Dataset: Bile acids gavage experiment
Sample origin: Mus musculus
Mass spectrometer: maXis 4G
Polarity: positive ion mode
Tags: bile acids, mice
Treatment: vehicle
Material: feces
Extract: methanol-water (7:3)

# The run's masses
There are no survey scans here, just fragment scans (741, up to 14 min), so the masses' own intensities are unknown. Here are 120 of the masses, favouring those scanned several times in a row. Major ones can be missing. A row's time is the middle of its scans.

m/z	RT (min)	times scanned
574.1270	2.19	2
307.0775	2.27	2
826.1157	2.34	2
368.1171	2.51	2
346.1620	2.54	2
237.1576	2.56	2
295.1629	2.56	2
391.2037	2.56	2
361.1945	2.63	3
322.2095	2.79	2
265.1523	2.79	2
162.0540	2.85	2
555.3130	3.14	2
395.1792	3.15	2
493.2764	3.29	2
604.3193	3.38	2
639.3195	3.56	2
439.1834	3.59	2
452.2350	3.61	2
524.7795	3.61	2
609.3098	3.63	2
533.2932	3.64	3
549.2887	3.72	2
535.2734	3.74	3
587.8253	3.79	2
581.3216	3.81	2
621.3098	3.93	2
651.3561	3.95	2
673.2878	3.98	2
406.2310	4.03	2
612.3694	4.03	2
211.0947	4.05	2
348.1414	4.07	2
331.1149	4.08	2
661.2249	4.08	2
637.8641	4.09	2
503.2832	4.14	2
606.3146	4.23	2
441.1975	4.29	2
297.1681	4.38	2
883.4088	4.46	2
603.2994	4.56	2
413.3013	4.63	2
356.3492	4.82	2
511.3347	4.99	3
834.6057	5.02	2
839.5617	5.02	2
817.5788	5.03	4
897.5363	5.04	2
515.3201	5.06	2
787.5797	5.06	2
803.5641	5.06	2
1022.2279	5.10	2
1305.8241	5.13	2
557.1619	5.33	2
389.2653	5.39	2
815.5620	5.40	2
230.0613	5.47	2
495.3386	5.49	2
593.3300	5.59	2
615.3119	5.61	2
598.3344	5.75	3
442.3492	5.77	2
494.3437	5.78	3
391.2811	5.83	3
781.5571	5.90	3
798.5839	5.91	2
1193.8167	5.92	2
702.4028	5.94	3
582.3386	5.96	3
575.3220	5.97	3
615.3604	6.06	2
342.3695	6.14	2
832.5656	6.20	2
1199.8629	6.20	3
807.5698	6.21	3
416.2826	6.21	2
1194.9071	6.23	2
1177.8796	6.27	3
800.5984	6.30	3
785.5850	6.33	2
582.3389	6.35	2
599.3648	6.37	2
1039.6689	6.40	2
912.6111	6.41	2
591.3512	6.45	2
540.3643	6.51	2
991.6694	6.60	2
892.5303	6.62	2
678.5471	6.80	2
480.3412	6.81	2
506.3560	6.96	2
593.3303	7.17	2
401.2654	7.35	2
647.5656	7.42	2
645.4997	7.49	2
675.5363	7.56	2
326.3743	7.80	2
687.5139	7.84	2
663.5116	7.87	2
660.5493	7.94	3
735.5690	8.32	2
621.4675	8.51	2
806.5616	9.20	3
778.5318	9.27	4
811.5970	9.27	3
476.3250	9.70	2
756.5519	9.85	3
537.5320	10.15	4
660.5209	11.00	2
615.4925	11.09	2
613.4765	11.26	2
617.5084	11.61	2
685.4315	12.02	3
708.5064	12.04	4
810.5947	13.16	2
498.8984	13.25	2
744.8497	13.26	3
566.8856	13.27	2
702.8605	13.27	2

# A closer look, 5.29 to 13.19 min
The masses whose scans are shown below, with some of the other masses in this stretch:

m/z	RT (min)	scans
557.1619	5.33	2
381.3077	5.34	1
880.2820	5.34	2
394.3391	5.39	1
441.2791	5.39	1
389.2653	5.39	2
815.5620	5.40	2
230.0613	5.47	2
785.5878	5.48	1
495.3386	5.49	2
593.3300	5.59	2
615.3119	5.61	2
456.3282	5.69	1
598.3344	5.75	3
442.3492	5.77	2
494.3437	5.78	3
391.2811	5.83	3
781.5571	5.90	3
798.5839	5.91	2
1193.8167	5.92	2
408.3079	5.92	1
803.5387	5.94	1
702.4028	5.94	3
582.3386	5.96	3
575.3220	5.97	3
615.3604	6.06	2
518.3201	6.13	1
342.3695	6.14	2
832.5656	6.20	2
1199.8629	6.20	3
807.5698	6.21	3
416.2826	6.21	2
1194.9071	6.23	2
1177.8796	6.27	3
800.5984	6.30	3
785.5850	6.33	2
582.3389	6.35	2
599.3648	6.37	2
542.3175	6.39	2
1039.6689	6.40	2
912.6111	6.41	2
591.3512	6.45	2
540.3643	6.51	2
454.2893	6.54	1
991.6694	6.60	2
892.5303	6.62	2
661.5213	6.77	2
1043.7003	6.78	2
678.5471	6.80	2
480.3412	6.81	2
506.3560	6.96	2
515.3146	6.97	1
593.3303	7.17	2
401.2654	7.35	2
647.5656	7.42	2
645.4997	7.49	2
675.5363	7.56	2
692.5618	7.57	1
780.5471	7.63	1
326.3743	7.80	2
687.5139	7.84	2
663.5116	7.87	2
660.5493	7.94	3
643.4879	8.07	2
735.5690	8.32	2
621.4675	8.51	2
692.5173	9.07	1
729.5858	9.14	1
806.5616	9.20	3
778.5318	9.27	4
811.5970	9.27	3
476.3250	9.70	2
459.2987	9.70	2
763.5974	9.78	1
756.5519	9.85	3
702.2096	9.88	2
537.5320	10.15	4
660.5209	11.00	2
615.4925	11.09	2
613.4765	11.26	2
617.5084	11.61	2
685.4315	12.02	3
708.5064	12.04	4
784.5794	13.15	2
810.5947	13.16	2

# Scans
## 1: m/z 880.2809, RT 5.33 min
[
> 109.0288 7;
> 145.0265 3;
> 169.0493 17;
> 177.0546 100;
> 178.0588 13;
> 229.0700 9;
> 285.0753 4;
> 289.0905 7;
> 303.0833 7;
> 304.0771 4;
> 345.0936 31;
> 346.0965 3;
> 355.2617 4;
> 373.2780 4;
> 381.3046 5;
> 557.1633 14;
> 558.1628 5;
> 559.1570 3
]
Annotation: COc1cc(C=CC(=O)OCC2OC(COC(C)=O)(OC3OC(COC(C)=O)C(OC(C)=O)C(O)C3OC(C)=O)C(OC(=O)C=Cc3ccc(O)c(OC)c3)C2O)ccc1O or a close isomer (C40H46O21, [M+NH4]+). (p = 0.95).
Ranked candidates for C40H46O21 [M+NH4]+:
COc1cc(C=CC(=O)OCC2OC(COC(C)=O)(OC3OC(COC(C)=O)C(OC(C)=O)C(O)C3OC(C)=O)C(OC(=O)C=Cc3ccc(O)c(OC)c3)C2O)ccc1O: 0.41
COc1cc(C=CC(=O)OCC2OC(COC(C)=O)(OC3OC(COC(C)=O)C(O)C(OC(C)=O)C3OC(C)=O)C(OC(=O)C=Cc3ccc(O)c(OC)c3)C2O)ccc1O: 0.23
COc1cc(C=CC(=O)OCC2OC(COC(C)=O)(OC3OC(COC(C)=O)C(OC(C)=O)C(OC(C)=O)C3O)C(OC(=O)C=Cc3ccc(O)c(OC)c3)C2O)ccc1O: 0.17
not listed: 0.19
Annotated peaks:
109.0288 C6H5O2+
169.0493 C8H9O4+
177.0546 C10H9O3+
229.0700 C10H13O6+
285.0753 C16H13O5+
289.0905 C12H17O8+
355.2617 C24H35O2+
557.1633 C28H29O12+

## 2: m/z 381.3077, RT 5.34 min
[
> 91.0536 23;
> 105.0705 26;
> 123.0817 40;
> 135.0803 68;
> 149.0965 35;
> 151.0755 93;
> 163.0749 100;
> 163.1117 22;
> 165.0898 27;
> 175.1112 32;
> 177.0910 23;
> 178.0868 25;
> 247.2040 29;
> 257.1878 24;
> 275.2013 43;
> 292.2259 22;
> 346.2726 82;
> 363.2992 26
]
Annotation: Tentative composition C22H41N2O3+. (p = 0.55).
Annotated peaks:
91.0536 C7H7+
105.0705 C8H9+
135.0803 C9H11O+
149.0965 C10H13O+
151.0755 C9H11O2+
163.0749 C10H11O2+
163.1117 C11H15O+
175.1112 C12H15O+
177.0910 C11H13O2+
178.0868 C10H12NO2+
292.2259 C18H30NO2+ (loss of C4H11NO)
346.2726 C22H36NO2+ (loss of H2O + NH3)
363.2992 C22H39N2O2+ (loss of H2O)

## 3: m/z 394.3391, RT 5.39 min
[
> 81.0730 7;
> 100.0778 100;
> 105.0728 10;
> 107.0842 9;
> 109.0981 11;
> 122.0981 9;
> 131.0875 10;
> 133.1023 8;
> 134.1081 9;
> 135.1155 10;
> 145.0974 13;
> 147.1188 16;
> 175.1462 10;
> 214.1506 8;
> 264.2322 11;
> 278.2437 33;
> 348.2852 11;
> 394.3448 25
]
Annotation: Fragments with one fitting formula: 145.0974 C6H13N2O2+. Formula: undetermined. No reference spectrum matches.

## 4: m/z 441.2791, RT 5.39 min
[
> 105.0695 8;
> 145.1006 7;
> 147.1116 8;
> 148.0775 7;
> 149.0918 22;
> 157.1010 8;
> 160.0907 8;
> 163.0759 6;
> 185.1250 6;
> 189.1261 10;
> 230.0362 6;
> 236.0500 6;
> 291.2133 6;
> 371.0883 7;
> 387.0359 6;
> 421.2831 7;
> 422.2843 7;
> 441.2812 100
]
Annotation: Fragments with one fitting formula: 157.1010 C12H13+, 149.0918 C5H13N2O3+, 145.1006 C11H13+, 105.0695 C8H9+. Formula: undetermined. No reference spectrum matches.

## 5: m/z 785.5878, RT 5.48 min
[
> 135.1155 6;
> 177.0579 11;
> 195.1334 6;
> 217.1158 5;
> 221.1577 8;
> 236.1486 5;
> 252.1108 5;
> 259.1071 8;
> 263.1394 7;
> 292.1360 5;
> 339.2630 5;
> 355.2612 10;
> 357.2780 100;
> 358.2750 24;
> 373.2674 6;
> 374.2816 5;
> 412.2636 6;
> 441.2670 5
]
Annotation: The ion is C48H81O8+. (p = 0.98).
Annotated peaks:
357.2780 C24H37O2+

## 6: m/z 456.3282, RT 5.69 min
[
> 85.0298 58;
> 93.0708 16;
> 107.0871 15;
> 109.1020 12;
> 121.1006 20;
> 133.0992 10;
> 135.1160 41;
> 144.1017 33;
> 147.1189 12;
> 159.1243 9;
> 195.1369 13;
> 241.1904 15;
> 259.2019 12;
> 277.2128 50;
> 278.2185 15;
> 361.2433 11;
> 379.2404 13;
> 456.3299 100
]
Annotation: Lipid: CAR 18:2;O2 (C25H45NO6, [M+H]+). Only the carbons, unsaturation and extra oxygens of the chain are known.
Annotated peaks:
109.1020 C8H13+
121.1006 C9H13+
135.1160 C10H15+
144.1017 C7H14NO2+
195.1369 C12H19O2+
456.3299 C25H46NO6+ precursor

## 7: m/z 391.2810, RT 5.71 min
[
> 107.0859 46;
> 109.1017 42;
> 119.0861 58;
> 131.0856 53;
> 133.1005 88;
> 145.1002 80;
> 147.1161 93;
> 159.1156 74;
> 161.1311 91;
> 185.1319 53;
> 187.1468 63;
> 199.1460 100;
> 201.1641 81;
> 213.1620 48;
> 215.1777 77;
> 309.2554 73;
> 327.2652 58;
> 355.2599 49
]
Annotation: [M+H]+, C24H38O4, CC(CCC(=O)O)C1CCC2C3CCC4CC(O)CCC4(C)C3CC(=O)C12C, 12-Ketolithocholic acid [level 2].
Annotated peaks:
107.0859 C8H11+
109.1017 C8H13+
119.0861 C9H11+
131.0856 C10H11+
133.1005 C10H13+
145.1002 C11H13+
147.1161 C11H15+
185.1319 C14H17+
201.1641 C15H21+ (loss of C9H18O4)

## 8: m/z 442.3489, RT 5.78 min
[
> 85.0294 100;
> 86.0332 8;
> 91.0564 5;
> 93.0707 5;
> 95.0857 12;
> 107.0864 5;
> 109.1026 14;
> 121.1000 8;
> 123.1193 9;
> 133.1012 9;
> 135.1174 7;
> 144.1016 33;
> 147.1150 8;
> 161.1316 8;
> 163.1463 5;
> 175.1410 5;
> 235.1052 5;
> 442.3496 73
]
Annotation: Fragments are those of a acylcarnitine. Mass fits CAR 18:1;O, C25H47NO5, as [M+H]+.
Annotated peaks:
93.0707 C7H9+
95.0857 C7H11+
107.0864 C8H11+
133.1012 C10H13+
135.1174 C10H15+
144.1016 C7H14NO2+
161.1316 C12H17+
442.3496 C25H48NO5+ precursor

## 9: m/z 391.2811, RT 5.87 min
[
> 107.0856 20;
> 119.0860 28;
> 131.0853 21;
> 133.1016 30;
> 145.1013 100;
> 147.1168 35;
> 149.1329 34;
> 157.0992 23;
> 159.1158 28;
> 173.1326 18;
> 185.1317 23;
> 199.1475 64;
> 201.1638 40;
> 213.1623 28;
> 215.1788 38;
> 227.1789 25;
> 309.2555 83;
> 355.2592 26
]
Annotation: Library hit: 12-Ketolithocholic acid; C24H38O4; [M+H]+; CC(CCC(=O)O)C1CCC2C3CCC4CC(O)CCC4(C)C3CC(=O)C12C.
Annotated peaks:
107.0856 C8H11+
119.0860 C9H11+
131.0853 C10H11+
133.1016 C10H13+
145.1013 C11H13+
147.1168 C11H15+
149.1329 C11H17+
159.1158 C12H15+
173.1326 C13H17+
185.1317 C14H17+
199.1475 C15H19+ (loss of C9H20O4)
201.1638 C15H21+ (loss of C9H18O4)
215.1788 C16H23+ (loss of C8H16O4)
227.1789 C17H23+ (loss of C7H16O4)

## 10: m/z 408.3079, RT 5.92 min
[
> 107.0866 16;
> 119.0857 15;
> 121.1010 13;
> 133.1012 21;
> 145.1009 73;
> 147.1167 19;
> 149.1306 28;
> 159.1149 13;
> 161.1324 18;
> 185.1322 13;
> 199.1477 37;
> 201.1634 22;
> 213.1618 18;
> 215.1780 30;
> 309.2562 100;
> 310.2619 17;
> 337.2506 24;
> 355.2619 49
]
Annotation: [M+NH4]+ of C24H38O4. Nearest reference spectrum 12-Ketolithocholic acid, CC(CCC(=O)O)C1CCC2C3CCC4CC(O)CCC4(C)C3CC(=O)C12C; the fit is partial, so an isomer is as likely.
Annotated peaks:
119.0857 C9H11+
121.1010 C9H13+
133.1012 C10H13+
145.1009 C11H13+
147.1167 C11H15+
161.1324 C12H17+
185.1322 C14H17+
199.1477 C15H19+
201.1634 C15H21+
309.2562 C23H33+
355.2619 C24H35O2+ (loss of 2 H2O + NH3)

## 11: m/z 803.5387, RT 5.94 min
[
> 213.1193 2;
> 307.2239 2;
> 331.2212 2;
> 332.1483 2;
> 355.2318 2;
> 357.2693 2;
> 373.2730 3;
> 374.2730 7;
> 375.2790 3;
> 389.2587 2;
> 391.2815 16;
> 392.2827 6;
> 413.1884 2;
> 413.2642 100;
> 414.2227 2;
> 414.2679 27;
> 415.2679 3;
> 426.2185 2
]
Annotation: Appears at about the same time as scan 10, and the two masses fit one molecule, C24H38O4, as [M+NH4]+ there and [2M+Na]+ here. That would make the ion C48H76NaO8+.
Annotated peaks:
391.2815 C22H40NaO4+
413.2642 C24H38NaO4+

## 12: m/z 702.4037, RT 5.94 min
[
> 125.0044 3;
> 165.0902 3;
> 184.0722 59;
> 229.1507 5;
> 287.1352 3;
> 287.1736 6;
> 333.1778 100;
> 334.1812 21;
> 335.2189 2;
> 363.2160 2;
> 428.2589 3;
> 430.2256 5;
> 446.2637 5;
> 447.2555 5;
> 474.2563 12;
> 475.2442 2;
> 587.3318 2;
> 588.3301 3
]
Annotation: The ion is best explained as C39H61NO8P+.
Annotated peaks:
184.0722 C5H15NO4P+

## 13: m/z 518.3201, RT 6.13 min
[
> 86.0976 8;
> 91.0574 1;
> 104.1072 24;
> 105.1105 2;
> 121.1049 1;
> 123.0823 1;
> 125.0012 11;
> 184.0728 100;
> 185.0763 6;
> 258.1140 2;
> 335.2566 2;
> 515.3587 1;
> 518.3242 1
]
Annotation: [M+H]+ of LPC 18:3, C26H48NO7P (rule-based lipid annotation).
Annotated peaks:
104.1072 C5H14NO+
184.0728 C5H15NO4P+
518.3242 C26H49NO7P+ precursor

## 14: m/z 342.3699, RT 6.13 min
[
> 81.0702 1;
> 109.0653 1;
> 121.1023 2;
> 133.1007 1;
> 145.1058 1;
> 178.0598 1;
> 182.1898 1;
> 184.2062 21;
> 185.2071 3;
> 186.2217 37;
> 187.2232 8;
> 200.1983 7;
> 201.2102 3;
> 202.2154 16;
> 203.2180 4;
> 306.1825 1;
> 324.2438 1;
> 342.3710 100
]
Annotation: Ion C22H48NO+, likely [M]+ of C22H48NO; structure open. (p = 0.91).
Ranked candidates for C22H48NO [M]+:
CCCCCCCCCC[N+](C)(C)CCCCCCCCCCO (in silico): 0.21
not listed: 0.79
Annotated peaks:
184.2062 C12H26N+ (loss of C10H22O)
186.2217 C12H28N+ (loss of C10H20O)
342.3710 C22H48NO+ precursor

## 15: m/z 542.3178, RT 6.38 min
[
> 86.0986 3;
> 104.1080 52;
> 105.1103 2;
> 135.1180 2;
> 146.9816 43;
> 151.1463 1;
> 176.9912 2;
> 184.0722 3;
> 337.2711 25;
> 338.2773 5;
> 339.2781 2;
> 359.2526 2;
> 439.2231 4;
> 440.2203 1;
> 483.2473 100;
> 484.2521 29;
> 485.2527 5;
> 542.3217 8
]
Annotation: Ion C26H50NNaO7P+, likely [M+Na]+ of C26H50NO7P; structure open. (p = 0.99).
Annotated peaks:
146.9816 C2H5NaO4P+
337.2711 C19H38NaO3+
483.2473 C23H41NaO7P+ (loss of C3H9N)
542.3217 C26H50NNaO7P+ precursor

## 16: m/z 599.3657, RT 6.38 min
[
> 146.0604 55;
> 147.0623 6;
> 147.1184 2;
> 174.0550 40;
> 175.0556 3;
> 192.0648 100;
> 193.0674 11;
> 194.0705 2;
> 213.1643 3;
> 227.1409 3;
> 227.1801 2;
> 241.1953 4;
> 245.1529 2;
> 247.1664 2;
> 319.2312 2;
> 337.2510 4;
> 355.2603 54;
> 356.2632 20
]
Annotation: Ion C34H51N2O7+, likely [M+NH4]+ of C34H47NO7; structure open. (p = 0.96).
Ranked candidates for C34H47NO7 [M+NH4]+:
CC(CCC(=O)O)C1CCC2C3C(O)CC4CC(OC(=O)CC5C(=O)Nc6ccccc65)CCC4(C)C3CC(O)C12C (in silico): 0.15
not listed: 0.85
Annotated peaks:
146.0604 C9H8NO+
174.0550 C10H8NO2+
192.0648 C10H10NO3+
337.2510 C24H33O+
355.2603 C19H35N2O4+

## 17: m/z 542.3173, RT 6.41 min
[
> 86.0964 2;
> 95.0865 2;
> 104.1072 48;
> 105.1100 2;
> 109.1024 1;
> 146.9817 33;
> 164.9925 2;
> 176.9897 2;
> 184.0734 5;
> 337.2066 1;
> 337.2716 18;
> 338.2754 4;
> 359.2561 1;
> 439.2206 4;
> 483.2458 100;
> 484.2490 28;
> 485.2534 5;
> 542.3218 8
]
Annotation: The ion is C26H50NNaO7P+. (p = 0.99).
Annotated peaks:
104.1072 C5H14NO+
146.9817 C2H5NaO4P+
337.2716 C19H38NaO3+
483.2458 C23H41NaO7P+ (loss of C3H9N)
542.3218 C26H50NNaO7P+ precursor

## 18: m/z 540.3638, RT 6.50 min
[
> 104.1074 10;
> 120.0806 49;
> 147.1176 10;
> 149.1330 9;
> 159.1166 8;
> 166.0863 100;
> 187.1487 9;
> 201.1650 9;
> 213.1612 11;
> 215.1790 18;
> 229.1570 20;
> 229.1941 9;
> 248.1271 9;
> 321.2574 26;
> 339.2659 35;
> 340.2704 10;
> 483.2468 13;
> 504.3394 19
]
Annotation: Putatively Phe-DCA (C33H49NO5, [M+H]+): C(CC(C)C1CCC2C3CCC4CC(O)CCC4(C)C3CC(O)C12C)C(=O)NC(Cc1ccccc1)C(=O)O Ambiguous: Phenylalanine conjugated chenodeoxycholic acid (CC(CCC(=O)NC(Cc1ccccc1)C(=O)O)C1CCC2C3C(O)CC4CC(O)CCC4(C)C3CCC12C) fits too.
Annotated peaks:
120.0806 C8H10N+
147.1176 C11H15+
149.1330 C11H17+
159.1166 C12H15+
166.0863 C9H12NO2+
187.1487 C14H19+
215.1790 C16H23+
229.1941 C17H25+
248.1271 C14H18NO3+
321.2574 C24H33+

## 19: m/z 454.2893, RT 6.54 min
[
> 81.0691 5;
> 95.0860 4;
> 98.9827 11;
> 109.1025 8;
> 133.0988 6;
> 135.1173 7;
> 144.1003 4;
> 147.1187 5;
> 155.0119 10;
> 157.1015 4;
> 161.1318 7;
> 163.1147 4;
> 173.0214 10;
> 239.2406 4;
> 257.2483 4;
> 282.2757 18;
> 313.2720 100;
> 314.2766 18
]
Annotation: Level 3: LPE 16:0 | C21H44NO7P | [M+H]+.
Annotated peaks:
81.0691 C6H9+
95.0860 C7H11+
135.1173 C10H15+
161.1318 C12H17+
173.0214 C3H10O6P+

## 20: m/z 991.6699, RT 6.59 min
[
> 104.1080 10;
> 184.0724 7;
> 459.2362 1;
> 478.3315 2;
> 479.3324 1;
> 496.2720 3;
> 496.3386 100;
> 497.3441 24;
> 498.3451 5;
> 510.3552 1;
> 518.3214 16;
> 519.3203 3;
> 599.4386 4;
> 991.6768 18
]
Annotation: The ion is C48H101N2O14P2+. (p = 0.98).
Annotated peaks:
184.0724 C5H15NO4P+
496.3386 C24H51NO7P+
991.6768 C48H101N2O14P2+ precursor

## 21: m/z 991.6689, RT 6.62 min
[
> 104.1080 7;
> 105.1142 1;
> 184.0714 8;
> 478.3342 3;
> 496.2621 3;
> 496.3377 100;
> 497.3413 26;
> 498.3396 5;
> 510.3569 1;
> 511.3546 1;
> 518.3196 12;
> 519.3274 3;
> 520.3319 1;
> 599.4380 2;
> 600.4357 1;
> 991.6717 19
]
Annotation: The ion is C48H101N2O14P2+. (p = 0.98)

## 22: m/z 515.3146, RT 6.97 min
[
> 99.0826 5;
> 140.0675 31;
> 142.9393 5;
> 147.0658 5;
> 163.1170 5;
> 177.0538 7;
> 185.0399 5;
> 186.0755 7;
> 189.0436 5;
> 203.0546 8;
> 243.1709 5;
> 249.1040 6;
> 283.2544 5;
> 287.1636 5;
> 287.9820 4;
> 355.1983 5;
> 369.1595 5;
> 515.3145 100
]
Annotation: Formula: undetermined. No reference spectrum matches.

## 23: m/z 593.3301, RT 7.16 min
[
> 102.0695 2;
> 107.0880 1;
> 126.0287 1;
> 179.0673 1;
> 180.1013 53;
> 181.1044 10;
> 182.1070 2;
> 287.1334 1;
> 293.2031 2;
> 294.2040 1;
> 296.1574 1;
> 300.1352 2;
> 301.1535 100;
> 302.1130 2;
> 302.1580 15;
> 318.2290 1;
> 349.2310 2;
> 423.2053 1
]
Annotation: The ion is C33H45N4O6+. (p = 1.00).
Annotated peaks:
180.1013 C10H14NO2+
301.1535 C17H21N2O3+

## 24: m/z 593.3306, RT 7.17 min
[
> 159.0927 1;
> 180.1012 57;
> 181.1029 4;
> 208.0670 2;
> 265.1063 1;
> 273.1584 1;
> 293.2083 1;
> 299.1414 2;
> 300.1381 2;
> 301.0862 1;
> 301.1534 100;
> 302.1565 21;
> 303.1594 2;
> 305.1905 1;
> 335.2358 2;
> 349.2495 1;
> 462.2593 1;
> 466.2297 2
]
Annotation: The ion is C33H45N4O6+. (p = 1.00).
Annotated peaks:
180.1012 C10H14NO2+
301.1534 C17H21N2O3+

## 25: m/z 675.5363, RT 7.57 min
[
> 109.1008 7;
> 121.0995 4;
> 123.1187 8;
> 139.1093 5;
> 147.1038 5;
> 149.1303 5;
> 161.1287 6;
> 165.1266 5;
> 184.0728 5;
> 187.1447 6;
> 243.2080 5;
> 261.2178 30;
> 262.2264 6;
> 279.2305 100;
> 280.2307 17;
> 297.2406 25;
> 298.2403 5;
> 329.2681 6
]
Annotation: Probably SM 32:1;O2, C37H75N2O6P, as [M+H]+. This scan alone may not settle the call. (p = 0.73).
Annotated peaks:
109.1008 C8H13+
161.1287 C7H17N2O2+
165.1266 C11H17O+
184.0728 C5H15NO4P+
187.1447 C9H19N2O2+
261.2178 C13H29N2O3+
279.2305 C18H31O2+

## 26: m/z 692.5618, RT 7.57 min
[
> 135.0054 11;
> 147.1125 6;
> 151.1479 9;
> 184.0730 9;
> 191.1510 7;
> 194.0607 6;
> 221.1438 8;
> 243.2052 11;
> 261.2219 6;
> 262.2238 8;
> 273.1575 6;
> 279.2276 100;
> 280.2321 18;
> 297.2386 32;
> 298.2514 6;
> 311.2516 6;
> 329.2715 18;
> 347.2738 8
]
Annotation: Appears at about the same time as scan 25, and together they fit one molecule, C37H75N2O6P, as [M+H]+ there and [M+NH4]+ here. Without that clue: Fragments with one fitting formula: 151.1479 C11H19+, 147.1125 C6H15N2O2+. Formula: undetermined. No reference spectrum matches.

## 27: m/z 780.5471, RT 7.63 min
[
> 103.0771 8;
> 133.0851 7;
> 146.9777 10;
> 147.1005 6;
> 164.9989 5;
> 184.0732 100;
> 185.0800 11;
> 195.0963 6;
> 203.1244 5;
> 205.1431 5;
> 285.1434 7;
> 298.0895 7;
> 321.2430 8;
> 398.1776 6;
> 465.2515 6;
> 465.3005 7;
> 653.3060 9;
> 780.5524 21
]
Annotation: Ion C44H79NO8P+, likely [M+H]+ of C44H78NO8P; structure open. (p = 1.00).
Annotated peaks:
147.1005 C7H15O3+
184.0732 C5H15NO4P+
185.0800 C9H13O4+
205.1431 C10H21O4+
321.2430 C20H33O3+
780.5524 C44H79NO8P+ precursor

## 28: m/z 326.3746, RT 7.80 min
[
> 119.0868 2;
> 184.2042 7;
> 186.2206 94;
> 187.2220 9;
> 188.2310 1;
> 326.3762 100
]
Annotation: Didecyl-dimethylammonium, CCCCCCCCCC[N+](C)(C)CCCCCCCCCC or a close isomer (C22H48N, [M]+). (p = 0.96).
Annotated peaks:
186.2206 C12H28N+ (loss of C10H20)
326.3762 C22H48N+ precursor

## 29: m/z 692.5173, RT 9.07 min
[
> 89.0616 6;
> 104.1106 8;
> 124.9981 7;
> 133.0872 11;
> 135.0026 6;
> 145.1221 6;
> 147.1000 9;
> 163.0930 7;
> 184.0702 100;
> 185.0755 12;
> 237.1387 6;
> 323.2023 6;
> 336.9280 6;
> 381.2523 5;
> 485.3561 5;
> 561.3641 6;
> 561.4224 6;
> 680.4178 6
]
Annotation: The ion is C37H75NO8P+.

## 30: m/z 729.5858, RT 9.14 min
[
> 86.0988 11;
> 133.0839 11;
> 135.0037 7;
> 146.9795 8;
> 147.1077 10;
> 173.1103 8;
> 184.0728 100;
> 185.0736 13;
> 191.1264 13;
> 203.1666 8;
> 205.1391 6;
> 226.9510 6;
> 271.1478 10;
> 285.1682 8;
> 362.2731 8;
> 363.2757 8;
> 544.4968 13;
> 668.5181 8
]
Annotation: Probably SM 36:2;O2, C41H81N2O6P, as [M+H]+. (p = 0.76).
Annotated peaks:
184.0728 C5H15NO4P+
271.1478 C21H19+
363.2757 C18H40N2O3P+

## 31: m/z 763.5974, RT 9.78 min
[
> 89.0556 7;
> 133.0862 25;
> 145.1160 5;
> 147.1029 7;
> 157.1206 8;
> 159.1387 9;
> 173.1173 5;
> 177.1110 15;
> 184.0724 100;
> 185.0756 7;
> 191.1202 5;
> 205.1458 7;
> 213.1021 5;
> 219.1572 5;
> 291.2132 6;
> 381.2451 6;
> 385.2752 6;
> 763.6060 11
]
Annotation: Fragments with one fitting formula: 173.1173 C9H17O3+, 133.0862 C6H13O3+. Formula: undetermined. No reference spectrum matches.

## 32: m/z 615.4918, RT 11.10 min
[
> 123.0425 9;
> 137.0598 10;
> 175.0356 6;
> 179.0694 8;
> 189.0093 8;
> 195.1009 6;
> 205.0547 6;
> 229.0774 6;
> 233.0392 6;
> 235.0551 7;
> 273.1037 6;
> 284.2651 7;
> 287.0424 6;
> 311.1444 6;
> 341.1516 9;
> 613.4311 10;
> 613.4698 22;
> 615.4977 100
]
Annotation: Fragments with one fitting formula: 137.0598 C8H9O2+. Formula: undetermined. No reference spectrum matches.

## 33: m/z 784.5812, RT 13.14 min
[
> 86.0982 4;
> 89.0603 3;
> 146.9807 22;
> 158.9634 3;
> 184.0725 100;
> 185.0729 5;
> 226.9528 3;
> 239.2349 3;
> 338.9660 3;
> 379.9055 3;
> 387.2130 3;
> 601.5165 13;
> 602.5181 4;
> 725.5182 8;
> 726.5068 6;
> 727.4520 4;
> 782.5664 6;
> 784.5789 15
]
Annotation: [M+H]+ of PC 36:3, C44H82NO8P. (p = 0.91).
Annotated peaks:
184.0725 C5H15NO4P+
601.5165 C39H69O4+ (loss of C5H14NO4P)
726.5068 C40H73NO8P+ (loss of C4H10)
784.5789 C44H83NO8P+ precursor

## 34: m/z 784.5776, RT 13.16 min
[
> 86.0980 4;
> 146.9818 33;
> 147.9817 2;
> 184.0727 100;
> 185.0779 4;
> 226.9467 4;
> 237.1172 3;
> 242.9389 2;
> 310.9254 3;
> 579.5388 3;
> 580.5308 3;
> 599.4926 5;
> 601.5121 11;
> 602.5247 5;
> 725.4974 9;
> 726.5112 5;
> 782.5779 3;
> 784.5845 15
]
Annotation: [M+H]+ of PC 36:3, C44H82NO8P. (p = 0.94).
Annotated peaks:
184.0727 C5H15NO4P+
602.5247 C35H73NO4P+ (loss of C9H10O4)

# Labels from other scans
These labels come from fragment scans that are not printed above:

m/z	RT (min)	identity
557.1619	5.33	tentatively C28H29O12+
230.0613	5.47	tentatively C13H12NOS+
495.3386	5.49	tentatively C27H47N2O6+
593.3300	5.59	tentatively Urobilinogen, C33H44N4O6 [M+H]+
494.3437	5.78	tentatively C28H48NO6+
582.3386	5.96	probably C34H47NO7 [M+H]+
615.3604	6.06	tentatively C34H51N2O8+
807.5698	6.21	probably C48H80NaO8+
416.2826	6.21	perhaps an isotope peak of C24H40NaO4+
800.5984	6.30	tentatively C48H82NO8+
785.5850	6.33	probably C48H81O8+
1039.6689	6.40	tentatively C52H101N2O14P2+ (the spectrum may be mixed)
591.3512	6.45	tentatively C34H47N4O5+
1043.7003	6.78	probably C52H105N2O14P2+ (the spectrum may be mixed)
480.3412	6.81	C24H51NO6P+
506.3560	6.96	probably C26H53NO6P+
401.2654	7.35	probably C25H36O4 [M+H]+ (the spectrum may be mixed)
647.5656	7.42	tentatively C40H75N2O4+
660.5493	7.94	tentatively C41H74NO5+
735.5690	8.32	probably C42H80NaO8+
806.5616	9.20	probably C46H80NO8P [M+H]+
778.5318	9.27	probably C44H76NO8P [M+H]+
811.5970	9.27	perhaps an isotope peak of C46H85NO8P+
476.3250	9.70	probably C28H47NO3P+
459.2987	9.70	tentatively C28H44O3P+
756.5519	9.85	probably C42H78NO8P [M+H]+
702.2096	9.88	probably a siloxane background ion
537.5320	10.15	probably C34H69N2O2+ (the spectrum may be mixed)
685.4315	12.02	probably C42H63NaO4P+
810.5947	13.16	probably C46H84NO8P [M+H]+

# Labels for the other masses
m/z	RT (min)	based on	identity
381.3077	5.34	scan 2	tentatively C22H41N2O3+
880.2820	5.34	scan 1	COc1cc(C=CC(=O)OCC2OC(COC(C)=O)(OC3OC(COC(C)=O)C(OC(C)=O)C(O)C3OC(C)=O)C(OC(=O)C=Cc3ccc(O)c(OC)c3)C2O)ccc1O or an isomer, C40H46O21 [M+NH4]+
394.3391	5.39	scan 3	unknown
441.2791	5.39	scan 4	unknown
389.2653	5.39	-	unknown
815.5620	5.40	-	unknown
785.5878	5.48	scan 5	C48H81O8+
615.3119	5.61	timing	probably [M+Na]+ of the molecule that gives 593.3300 (tentatively Urobilinogen)
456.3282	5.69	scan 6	CAR 18:2;O2, C25H45NO6 [M+H]+
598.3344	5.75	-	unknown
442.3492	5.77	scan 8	CAR 18:1;O, C25H47NO5 [M+H]+
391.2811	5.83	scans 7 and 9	putatively 12-Ketolithocholic acid, C24H38O4 [M+H]+
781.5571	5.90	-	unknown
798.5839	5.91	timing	probably [2M+NH4]+ of the molecule that gives 391.2811 (putatively 12-Ketolithocholic acid)
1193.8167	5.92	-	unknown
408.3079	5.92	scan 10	tentatively 12-Ketolithocholic acid or an isomer, C24H38O4 [M+NH4]+
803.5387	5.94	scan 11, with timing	probably [2M+Na]+ of the molecule that gives 408.3079 (tentatively 12-Ketolithocholic acid or an isomer)
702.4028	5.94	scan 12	C39H61NO8P+
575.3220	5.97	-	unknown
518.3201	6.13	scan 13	LPC 18:3, C26H48NO7P [M+H]+
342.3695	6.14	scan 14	probably C22H48NO [M]+
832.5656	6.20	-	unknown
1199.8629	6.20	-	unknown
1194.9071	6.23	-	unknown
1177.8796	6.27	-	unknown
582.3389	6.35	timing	probably [M+H]+ of the molecule that gives 599.3648 (C34H47NO7)
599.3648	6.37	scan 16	probably C34H47NO7 [M+NH4]+
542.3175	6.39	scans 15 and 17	probably C26H50NO7P [M+Na]+
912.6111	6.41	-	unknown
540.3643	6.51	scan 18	putatively Phe-DCA or an isomer, C33H49NO5 [M+H]+
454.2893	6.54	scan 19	LPE 16:0, C21H44NO7P [M+H]+
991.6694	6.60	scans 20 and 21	C48H101N2O14P2+
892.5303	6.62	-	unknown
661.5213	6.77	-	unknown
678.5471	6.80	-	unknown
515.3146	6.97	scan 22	unknown
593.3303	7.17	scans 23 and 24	C33H45N4O6+
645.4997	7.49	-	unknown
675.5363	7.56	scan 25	likely SM 32:1;O2, C37H75N2O6P [M+H]+
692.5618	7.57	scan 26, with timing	probably [M+NH4]+ of the molecule that gives 675.5363 (likely SM 32:1;O2)
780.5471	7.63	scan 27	probably C44H78NO8P [M+H]+
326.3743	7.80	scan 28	Didecyl-dimethylammonium or an isomer, C22H48N [M]+, usually a lab contaminant
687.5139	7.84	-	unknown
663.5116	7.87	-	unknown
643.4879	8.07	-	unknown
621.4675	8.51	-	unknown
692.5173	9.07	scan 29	probably C37H75NO8P+
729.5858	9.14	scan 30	likely SM 36:2;O2, C41H81N2O6P [M+H]+
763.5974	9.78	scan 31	unknown
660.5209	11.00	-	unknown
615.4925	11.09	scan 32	unknown
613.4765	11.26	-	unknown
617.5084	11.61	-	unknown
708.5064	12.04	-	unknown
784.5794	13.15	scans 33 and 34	PC 36:3, C44H82NO8P [M+H]+

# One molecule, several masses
- At 5.59 min, 2 masses probably come from one molecule, tentatively Urobilinogen (C33H44N4O6): 593.3300 [M+H]+ and 615.3119 [M+Na]+.
- At 5.83 min, 2 masses probably come from one molecule, putatively 12-Ketolithocholic acid (C24H38O4): 391.2811 [M+H]+ and 798.5839 [2M+NH4]+.
- At 5.92 min, 2 masses probably come from one molecule, tentatively 12-Ketolithocholic acid or an isomer (C24H38O4): 408.3079 [M+NH4]+ and 803.5387 [2M+Na]+.
- At 6.37 min, 2 masses probably come from one molecule, C34H47NO7: 599.3648 [M+NH4]+ and 582.3389 [M+H]+.
- At 7.56 min, 2 masses probably come from one molecule, likely SM 32:1;O2 (C37H75N2O6P): 675.5363 [M+H]+ and 692.5618 [M+NH4]+.